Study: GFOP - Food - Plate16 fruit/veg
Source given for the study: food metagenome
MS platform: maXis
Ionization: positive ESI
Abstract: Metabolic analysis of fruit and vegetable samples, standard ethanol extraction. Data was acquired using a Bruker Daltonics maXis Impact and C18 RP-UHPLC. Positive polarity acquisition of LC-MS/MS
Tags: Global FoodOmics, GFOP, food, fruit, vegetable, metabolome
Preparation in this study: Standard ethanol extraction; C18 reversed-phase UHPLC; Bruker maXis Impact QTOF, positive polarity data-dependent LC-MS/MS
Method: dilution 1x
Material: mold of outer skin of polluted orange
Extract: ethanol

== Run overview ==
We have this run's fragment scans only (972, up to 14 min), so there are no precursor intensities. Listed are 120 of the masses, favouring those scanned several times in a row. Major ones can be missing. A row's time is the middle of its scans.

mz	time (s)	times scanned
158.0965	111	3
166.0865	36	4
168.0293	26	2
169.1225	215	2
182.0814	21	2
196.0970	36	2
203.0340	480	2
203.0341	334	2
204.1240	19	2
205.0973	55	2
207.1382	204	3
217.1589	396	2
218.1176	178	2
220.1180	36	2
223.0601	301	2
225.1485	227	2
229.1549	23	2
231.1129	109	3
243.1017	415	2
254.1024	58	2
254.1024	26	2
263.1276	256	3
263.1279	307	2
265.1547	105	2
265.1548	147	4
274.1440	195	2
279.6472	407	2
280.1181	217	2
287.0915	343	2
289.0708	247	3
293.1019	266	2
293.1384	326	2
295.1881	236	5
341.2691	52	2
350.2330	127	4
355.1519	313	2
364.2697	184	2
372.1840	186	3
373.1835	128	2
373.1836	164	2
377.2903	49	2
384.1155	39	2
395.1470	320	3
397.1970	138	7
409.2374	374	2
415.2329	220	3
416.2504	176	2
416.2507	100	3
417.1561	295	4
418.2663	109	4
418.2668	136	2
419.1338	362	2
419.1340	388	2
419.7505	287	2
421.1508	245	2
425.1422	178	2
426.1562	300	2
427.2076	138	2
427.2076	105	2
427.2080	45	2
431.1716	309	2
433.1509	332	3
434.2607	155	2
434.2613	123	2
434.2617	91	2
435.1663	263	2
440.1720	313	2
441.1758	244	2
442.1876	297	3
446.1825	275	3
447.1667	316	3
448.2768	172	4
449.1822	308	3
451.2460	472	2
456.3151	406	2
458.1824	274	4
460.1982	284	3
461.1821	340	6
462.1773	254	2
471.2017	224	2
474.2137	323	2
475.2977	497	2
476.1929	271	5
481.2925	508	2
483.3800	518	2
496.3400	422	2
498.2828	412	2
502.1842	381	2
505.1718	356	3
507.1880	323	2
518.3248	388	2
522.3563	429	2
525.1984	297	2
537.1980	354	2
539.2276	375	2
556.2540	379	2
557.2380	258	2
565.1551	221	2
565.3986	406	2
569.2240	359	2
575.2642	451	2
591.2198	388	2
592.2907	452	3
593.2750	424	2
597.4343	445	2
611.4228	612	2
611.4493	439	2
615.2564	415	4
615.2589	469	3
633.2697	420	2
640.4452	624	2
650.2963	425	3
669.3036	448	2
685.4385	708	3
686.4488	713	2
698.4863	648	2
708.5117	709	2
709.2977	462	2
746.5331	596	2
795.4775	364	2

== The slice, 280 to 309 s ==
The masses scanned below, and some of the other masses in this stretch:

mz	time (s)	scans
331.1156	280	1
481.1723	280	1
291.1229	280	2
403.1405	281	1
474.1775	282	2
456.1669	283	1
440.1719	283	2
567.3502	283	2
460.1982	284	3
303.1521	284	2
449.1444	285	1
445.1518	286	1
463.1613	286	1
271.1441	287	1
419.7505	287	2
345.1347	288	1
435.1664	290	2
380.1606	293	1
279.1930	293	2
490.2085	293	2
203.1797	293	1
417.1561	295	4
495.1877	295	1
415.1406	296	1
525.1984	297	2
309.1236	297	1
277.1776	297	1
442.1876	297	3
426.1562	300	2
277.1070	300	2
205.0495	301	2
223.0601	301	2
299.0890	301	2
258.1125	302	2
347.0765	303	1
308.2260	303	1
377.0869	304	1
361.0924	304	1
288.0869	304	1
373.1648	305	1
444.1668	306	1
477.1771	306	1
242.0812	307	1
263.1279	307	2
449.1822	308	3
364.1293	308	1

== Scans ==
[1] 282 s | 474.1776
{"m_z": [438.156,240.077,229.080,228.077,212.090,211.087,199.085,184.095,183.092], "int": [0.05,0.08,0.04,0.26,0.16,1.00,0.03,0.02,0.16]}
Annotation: Fragment formulas: 228.077 C12H10N3O2+, 211.087 C13H11N2O+. C25H24N5O5+; most likely C25H23N5O5 as [M+H]+. No structure assigned.
Chance of each structure for C25H23N5O5 [M+H]+: 19% Fumiquinazoline L, CC1(O)NC(=O)C(CC2(O)c3ccccc3N3C(=O)C4(CC4)NC32)n2c1nc1ccccc1c2=O; 81% other

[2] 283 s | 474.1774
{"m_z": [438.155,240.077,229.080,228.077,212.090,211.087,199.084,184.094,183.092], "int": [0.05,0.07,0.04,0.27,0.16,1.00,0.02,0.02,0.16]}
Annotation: C25H24N5O5+; most likely C25H23N5O5 as [M+H]+. No structure assigned.
Chance of each structure for C25H23N5O5 [M+H]+: 19% Fumiquinazoline L, CC1(O)NC(=O)C(CC2(O)c3ccccc3N3C(=O)C4(CC4)NC32)n2c1nc1ccccc1c2=O; 81% other

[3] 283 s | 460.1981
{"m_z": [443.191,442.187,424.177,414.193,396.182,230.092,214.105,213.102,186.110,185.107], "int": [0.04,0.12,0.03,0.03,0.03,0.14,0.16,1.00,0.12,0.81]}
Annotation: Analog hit: Scequinadoline I | CC(C)C1(O)NC(=O)C(CC2(O)c3ccccc3N3C(=O)C(C)(C)NC32)n2c1nc1ccccc1c2=O | [M+H-H2O]+ | delta -26.0157 | -C2H2. Ion formula C25H26N5O4+.

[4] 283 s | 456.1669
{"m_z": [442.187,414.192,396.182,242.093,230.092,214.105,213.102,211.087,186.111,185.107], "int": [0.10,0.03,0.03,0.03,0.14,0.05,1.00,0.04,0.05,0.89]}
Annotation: The ion is C25H22N5O4+. This ion alone may not settle the call.

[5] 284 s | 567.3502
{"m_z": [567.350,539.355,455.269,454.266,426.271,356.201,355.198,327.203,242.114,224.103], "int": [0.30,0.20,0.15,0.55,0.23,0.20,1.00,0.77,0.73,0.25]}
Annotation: C27H47N6O7+; most likely C27H46N6O7 as [M+H]+. No structure assigned.
Chance of each structure for C27H46N6O7 [M+H]+: 9% Cyclo(glycylleucylvalylleucylprolylseryl), CC(C)CC1N=C(O)C(C(C)C)N=C(O)C(CC(C)C)N=C(O)CN=C(O)C(CO)N=C(O)C2CCCN2C1=O; 6% CCC(C)C1NC(=O)CNC(=O)C(CO)NC(=O)C2CCCN2C(=O)C(C(C)CC)NC(=O)C(C(C)C)NC1=O (in silico); 85% other

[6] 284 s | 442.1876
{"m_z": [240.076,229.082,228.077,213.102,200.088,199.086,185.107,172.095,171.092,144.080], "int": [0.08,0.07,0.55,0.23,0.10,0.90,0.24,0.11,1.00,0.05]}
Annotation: Fragments: 199.086 C12H11N2O+, 171.092 C11H11N2+. C25H24N5O3+; most likely C25H23N5O3 as [M+H]+. No structure assigned.
Chance of each structure for C25H23N5O3 [M+H]+: 7% CC1C(=O)N2c3ccccc3C3(CC4C(=O)NC3(C)c3nc5ccccc5c(=O)n34)C2N1C (in silico); 4% CC1NC(=O)C(CC2c3ccccc3N3C(=O)C4(CC4)NC23)n2c1nc1ccccc1c2=O (in silico); 4% C=C1c2nc3ccccc3c(=O)n2C(CC2c3ccccc3N3C(=O)C(C)NC23)C(=O)N1C (in silico); 85% other

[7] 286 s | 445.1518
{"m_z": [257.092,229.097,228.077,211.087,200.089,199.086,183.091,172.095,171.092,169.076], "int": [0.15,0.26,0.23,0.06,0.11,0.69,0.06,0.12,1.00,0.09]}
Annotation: Peaks explained: 229.097 C13H13N2O2+, 228.077 C12H10N3O2+, 199.086 C12H11N2O+, 171.092 C11H11N2+. Best ion formula, uncertain: C24H21N4O5+.

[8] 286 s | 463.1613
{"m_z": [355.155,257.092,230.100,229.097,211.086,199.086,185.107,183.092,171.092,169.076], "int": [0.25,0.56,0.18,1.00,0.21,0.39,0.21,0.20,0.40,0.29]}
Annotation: Assigned ions: 257.092 C14H13N2O3+, 229.097 C13H13N2O2+, 199.086 C12H11N2O+, 171.092 C11H11N2+. C24H23N4O6+; most likely C24H22N4O6 as [M+H]+. No structure assigned.
Chance of each structure for C24H22N4O6 [M+H]+: 11% CC(=O)c1nc2ccccc2c(=O)n1C(CC1(O)c2ccccc2N2C(=O)C(C)NC21)C(=O)O (in silico); 6% CC1NC2N(C1=O)c1ccccc1C21CC(n2c(C(O)CO)nc3ccccc3c2=O)C(=O)O1 (in silico); 83% other

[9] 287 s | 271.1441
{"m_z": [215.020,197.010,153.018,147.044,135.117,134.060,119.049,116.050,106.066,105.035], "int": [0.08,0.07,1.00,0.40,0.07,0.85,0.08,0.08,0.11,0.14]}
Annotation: Best ion formula, uncertain: C16H19N2O2+.

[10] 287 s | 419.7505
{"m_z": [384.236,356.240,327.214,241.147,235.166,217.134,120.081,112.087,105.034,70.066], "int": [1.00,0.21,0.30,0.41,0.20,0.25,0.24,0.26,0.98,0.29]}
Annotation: By mass alone: 120.081 C8H10N+, 112.087 C5H10N3+. Possible markers: 120.081 (phenylalanine immonium). No confident formula. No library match.

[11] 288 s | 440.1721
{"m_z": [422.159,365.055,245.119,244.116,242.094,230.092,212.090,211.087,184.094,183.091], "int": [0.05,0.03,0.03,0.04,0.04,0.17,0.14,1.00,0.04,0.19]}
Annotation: Fragment formulas: 230.092 C12H12N3O2+, 211.087 C13H11N2O+, 183.091 C12H11N2+. The ion is C25H22N5O3+. Likely class: Diazanaphthalenes.

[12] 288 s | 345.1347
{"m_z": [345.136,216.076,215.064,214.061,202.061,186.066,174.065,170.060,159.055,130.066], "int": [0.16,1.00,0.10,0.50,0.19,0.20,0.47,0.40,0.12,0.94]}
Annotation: Putatively Glyantrypine (C20H16N4O2, [M+H]+): O=c1c2ccccc2nc2n1C(Cc1c[nH]c3ccccc13)C(O)=NC2 Isomers are not excluded.

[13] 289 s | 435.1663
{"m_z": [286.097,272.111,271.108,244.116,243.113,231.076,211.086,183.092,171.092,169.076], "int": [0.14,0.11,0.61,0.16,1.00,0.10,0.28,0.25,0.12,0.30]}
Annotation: Peaks explained: 271.108 C15H15N2O3+, 243.113 C14H15N2O2+. C23H23N4O5+; most likely C23H22N4O5 as [M+H]+. No structure assigned.
Chance of each structure for C23H22N4O5 [M+H]+: 16% COC(=O)C(CC1(O)c2ccccc2N2C(=O)C(C)NC21)n1cnc2ccccc2c1=O (in silico); 10% Tryptoquivaline Q, CC1(C)NC2N(C1=O)c1ccccc1C2(O)CC(C(=O)O)n1cnc2ccccc2c1=O; 5% COC(=O)C(C)N1C(=O)C(n2cnc3ccccc3c2=O)CC2(O)c3ccccc3NC12; 69% other

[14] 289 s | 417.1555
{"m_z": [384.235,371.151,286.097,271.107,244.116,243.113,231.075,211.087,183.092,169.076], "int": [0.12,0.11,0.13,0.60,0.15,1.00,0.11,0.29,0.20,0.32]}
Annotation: Comes out with scan 13, and together they fit one molecule, C23H22N4O5, as [M+H]+ there and [M+H-H2O]+ here. The ion is then C23H21N4O4+.
Chance of each structure: 18% Tryptoquivaline Q, CC1(C)NC2N(C1=O)c1ccccc1C2(O)CC(C(=O)O)n1cnc2ccccc2c1=O as [M+H-H2O]+; 5% Tryptoquivaline U, CC1(C)NC2N(C1=O)c1ccccc1C21CC(n2cnc3ccccc3c2=O)C(=O)O1 as [M+H]+; 77% other

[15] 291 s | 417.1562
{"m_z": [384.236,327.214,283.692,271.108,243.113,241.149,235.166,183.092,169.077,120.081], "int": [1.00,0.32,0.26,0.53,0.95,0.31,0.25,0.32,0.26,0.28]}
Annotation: Appears at about the same time as scan 13, and together they fit one molecule, C23H22N4O5, as [M+H]+ there and [M+H-H2O]+ here. So this ion is probably C23H21N4O4+.

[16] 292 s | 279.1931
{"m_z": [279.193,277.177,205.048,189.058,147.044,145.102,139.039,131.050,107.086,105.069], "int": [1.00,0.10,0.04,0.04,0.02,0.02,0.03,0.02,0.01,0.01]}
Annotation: No confident formula. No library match.

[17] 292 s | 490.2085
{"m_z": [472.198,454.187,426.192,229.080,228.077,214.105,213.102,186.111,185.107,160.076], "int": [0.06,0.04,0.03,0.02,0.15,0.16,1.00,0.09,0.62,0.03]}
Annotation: Level 3: related to the [M+H]+ ion of Scequinadoline I, CC(C)C1(O)NC(=O)C(CC2(O)c3ccccc3N3C(=O)C(C)(C)NC32)n2c1nc1ccccc1c2=O, with -CH2 (-14.0157 Da). That gives C26H27N5O5 ([M+H]+). The scaffold is a hypothesis.

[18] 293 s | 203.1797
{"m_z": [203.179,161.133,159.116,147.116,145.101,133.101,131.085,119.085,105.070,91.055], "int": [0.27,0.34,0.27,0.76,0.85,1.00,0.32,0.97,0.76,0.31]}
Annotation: The ion is C15H23+.

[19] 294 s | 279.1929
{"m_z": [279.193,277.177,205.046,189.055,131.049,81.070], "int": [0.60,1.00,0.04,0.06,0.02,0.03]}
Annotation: No confident formula. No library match.

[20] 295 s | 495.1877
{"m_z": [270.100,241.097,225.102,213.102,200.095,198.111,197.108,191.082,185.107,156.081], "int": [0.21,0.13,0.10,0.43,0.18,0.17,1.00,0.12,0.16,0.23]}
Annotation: C25H27N4O7+; most likely C25H26N4O7 as [M+H]+. No structure assigned.
Chance of each structure for C25H26N4O7 [M+H]+: 17% CC(O)c1nc2ccccc2c(=O)n1C(CC1(O)c2ccccc2N2C(=O)C(C)(C)N(O)C21)C(=O)O (in silico); 83% other

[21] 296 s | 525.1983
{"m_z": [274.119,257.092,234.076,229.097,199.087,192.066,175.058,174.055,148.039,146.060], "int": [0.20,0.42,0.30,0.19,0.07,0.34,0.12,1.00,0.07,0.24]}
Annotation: Assigned product ions: 274.119 C14H16N3O3+, 257.092 C14H13N2O3+, 234.076 C12H12NO4+, 192.066 C10H10NO3+, 174.055 C10H8NO2+, 146.060 C9H8NO+. The ion is C26H29N4O8+.

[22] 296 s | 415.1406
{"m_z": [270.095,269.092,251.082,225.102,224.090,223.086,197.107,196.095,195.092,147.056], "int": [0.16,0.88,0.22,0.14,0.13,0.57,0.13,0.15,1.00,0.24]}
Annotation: Assigned product ions: 269.092 C15H13N2O3+, 223.086 C14H11N2O+, 195.092 C13H11N2+. C23H19N4O4+; most likely C23H18N4O4 as [M+H]+. No structure assigned.
Chance of each structure for C23H18N4O4 [M+H]+: 23% O=C1OC2(CC1n1cnc3ccccc3c1=O)c1ccccc1N1C(=O)C3(CC3)NC12 (in silico); 77% other

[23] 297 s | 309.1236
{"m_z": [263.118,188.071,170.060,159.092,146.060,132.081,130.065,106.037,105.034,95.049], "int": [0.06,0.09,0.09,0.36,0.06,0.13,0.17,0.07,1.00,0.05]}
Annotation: Marker ions: 159.092 tryptophan immonium, 130.065 indolylmethyl (quinolinium), 105.034 benzoyl. Level 2: N-Benzoyl-L-Tryptophan | C18H16N2O3 | [M+H]+ | O=C(NC(Cc1c[nH]c2ccccc12)C(=O)O)c1ccccc1

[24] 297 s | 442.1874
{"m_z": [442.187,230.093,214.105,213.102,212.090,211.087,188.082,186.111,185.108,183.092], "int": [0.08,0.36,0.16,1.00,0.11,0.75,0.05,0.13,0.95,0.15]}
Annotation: Peaks explained: 230.093 C12H12N3O2+, 213.102 C13H13N2O+, 185.108 C12H13N2+. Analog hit: Fumiquinazoline a | CC1NC2N(C1=O)c1ccccc1C2(O)CC1C(=O)NC(C)c2nc3ccccc3c(=O)n21 | [M+H-H2O]+ | delta +14.0157 | +CH2. Ion formula C25H24N5O3+. Most simply one more CH2 (methylated form or homolog), position undetermined. The link is tentative.

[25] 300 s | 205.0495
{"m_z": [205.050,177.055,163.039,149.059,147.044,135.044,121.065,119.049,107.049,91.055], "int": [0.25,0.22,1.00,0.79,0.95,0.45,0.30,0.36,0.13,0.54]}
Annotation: The ion is C11H9O4+.

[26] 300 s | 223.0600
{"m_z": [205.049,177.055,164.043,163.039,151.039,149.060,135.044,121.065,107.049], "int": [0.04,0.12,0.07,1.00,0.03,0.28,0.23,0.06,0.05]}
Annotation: C11H11O5+; most likely C11H10O5 as [M+H]+. No structure assigned.
Chance of each structure for C11H10O5 [M+H]+: 6% 2-(5-methoxy-3-oxo-1H-2-benzofuran-1-yl)acetic acid, COc1ccc2c(c1)C(=O)OC2CC(=O)O; 5% 2-(7-hydroxy-2-oxo-3,4-dihydrochromen-4-yl)acetic acid, O=C(O)CC1CC(=O)Oc2cc(O)ccc21; 89% other

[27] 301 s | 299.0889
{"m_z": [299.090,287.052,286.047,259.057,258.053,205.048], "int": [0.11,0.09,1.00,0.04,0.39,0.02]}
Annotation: The ion is C15H16NaO5+. This ion alone may not settle the call. Some main peaks are unassigned, so the spectrum may be mixed.

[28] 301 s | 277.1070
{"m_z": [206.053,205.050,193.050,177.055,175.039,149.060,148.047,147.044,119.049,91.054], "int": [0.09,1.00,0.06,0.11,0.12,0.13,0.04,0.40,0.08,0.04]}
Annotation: C15H17O5+; most likely C15H16O5 as [M+H]+. No structure assigned. Likely class: Coumarins and derivatives.

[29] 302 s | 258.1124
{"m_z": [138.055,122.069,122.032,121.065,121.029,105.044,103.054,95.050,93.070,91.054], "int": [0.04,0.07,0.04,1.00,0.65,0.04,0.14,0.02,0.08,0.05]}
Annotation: Fragments: 121.065 C8H9O+, 121.029 C7H5O2+, 103.054 C8H7+, 93.070 C7H9+. The ion is C15H16NO3+.

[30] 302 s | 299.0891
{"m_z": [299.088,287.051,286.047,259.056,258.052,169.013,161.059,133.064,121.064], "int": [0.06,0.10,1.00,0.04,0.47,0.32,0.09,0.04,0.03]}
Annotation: Comes out with scan 28, and the two masses fit one molecule, C15H16O5, as [M+H]+ there and [M+Na]+ here. That would make the ion C15H16NaO5+.

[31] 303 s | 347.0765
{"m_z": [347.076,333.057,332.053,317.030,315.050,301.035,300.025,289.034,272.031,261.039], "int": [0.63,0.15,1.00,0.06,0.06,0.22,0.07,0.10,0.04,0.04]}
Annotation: Assigned product ions: 301.035 C15H9O7+, 289.034 C14H9O7+. Level 2: Limocitrin | C17H14O8 | [M+H]+ | COc1cc(-c2oc3c(OC)c(O)cc(O)c3c(=O)c2O)ccc1O

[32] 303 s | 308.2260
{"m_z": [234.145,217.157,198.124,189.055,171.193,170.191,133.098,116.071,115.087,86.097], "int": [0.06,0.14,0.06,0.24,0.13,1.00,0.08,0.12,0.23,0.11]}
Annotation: By mass alone: 170.191 C11H24N+. No confident formula. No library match.

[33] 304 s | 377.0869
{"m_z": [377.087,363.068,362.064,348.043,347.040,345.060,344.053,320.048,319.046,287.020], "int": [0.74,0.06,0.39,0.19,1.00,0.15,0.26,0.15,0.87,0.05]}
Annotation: Precursor loses CH4O to 345.060. Fragment formulas: 347.040 C16H11O9+, 319.046 C15H11O8+. Tentatively Limocitrol, COc1cc(-c2oc3c(OC)c(O)c(OC)c(O)c3c(=O)c2O)ccc1O or a related isomer (C18H16O9, [M+H]+). Likely class: Flavonoids.

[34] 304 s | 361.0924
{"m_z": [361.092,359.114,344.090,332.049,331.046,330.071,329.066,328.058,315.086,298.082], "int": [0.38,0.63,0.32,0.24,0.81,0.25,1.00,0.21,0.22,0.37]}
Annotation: C18H17O8+; most likely C18H16O8 as [M+H]+. No structure assigned.

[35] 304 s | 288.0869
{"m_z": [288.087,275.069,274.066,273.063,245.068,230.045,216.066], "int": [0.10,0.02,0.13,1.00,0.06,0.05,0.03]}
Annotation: C15H14NO5+; most likely C15H13NO5 as [M+H]+. No structure assigned.

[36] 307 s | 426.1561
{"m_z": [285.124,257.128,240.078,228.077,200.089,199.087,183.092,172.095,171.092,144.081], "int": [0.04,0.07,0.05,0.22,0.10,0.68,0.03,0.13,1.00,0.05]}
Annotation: Peaks explained: 199.087 C12H11N2O+, 171.092 C11H11N2+. The ion is C24H20N5O3+. Likely class: Diazanaphthalenes.
Chance of each structure: 36% BRD-K35234321-001-01-9, CC1C(=O)N2c3ccccc3C3(O)CC4C(=O)NC(C)(c5nc6ccccc6c(=O)n54)N1C23 as [M+H-H2O]+; 13% Fumiquinazoline, CC1NC2N(C1=O)c1ccccc1C21CC2C(=O)NC(C)(O1)c1nc3ccccc3c(=O)n12 as [M+H-H2O]+; 4% O=C1NC2c3nc4ccccc4c(=O)n3C1CC21c2ccccc2N2C(=O)C3(CC3)NC21 as [M+H]+ (in silico); 47% other

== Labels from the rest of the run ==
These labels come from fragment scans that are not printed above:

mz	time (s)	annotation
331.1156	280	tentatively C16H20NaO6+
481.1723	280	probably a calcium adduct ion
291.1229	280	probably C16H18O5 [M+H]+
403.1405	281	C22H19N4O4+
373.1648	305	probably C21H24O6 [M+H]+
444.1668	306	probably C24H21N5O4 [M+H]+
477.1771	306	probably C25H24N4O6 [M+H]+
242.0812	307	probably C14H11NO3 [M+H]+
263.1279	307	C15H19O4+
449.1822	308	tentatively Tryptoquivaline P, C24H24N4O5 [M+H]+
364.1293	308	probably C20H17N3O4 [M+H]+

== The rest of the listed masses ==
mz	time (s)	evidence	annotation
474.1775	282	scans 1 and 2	probably C25H23N5O5 [M+H]+
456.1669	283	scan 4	probably C25H22N5O4+
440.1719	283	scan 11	C25H22N5O3+
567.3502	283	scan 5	probably C27H46N6O7 [M+H]+
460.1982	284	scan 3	C25H26N5O4+
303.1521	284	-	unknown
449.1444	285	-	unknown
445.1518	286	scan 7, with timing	probably [M+H-H2O]+ of the molecule that gives 463.1613 (C24H22N4O6)
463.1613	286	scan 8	probably C24H22N4O6 [M+H]+
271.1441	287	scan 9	tentatively C16H19N2O2+
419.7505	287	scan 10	unknown
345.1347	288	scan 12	putatively Glyantrypine, C20H16N4O2 [M+H]+
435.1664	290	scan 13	probably C23H22N4O5 [M+H]+
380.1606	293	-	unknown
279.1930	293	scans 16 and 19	unknown
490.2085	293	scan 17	probably C26H27N5O5 [M+H]+
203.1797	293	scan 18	C15H23+
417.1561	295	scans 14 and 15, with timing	probably [M+H-H2O]+ of the molecule that gives 435.1664 (C23H22N4O5)
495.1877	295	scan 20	probably C25H26N4O7 [M+H]+
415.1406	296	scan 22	probably C23H18N4O4 [M+H]+
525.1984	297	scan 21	C26H29N4O8+
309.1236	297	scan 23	putatively N-Benzoyl-L-Tryptophan, C18H16N2O3 [M+H]+
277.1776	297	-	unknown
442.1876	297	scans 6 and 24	probably C25H23N5O3 [M+H]+
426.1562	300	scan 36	C24H20N5O3+
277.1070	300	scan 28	probably C15H16O5 [M+H]+
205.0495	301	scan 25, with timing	probably [M+H-H2O]+ of the molecule that gives 223.0601 (C11H10O5)
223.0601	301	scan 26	probably C11H10O5 [M+H]+
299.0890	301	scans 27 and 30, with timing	probably [M+Na]+ of the molecule that gives 277.1070 (C15H16O5)
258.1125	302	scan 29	C15H16NO3+
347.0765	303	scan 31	putatively Limocitrin, C17H14O8 [M+H]+
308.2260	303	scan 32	unknown
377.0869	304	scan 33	tentatively Limocitrol or an isomer, C18H16O9 [M+H]+
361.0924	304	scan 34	probably C18H16O8 [M+H]+
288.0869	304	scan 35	probably C15H13NO5 [M+H]+

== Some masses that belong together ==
- At 286 s, 2 masses probably come from one molecule, C24H22N4O6: 463.1613 [M+H]+ and 445.1518 [M+H-H2O]+.
- At 290 s, 2 masses probably come from one molecule, C23H22N4O5: 435.1664 [M+H]+ and 417.1561 [M+H-H2O]+.
- At 300 s, 2 masses probably come from one molecule, C15H16O5: 277.1070 [M+H]+ and 299.0890 [M+Na]+.
- At 301 s, 2 masses probably come from one molecule, C11H10O5: 223.0601 [M+H]+ and 205.0495 [M+H-H2O]+.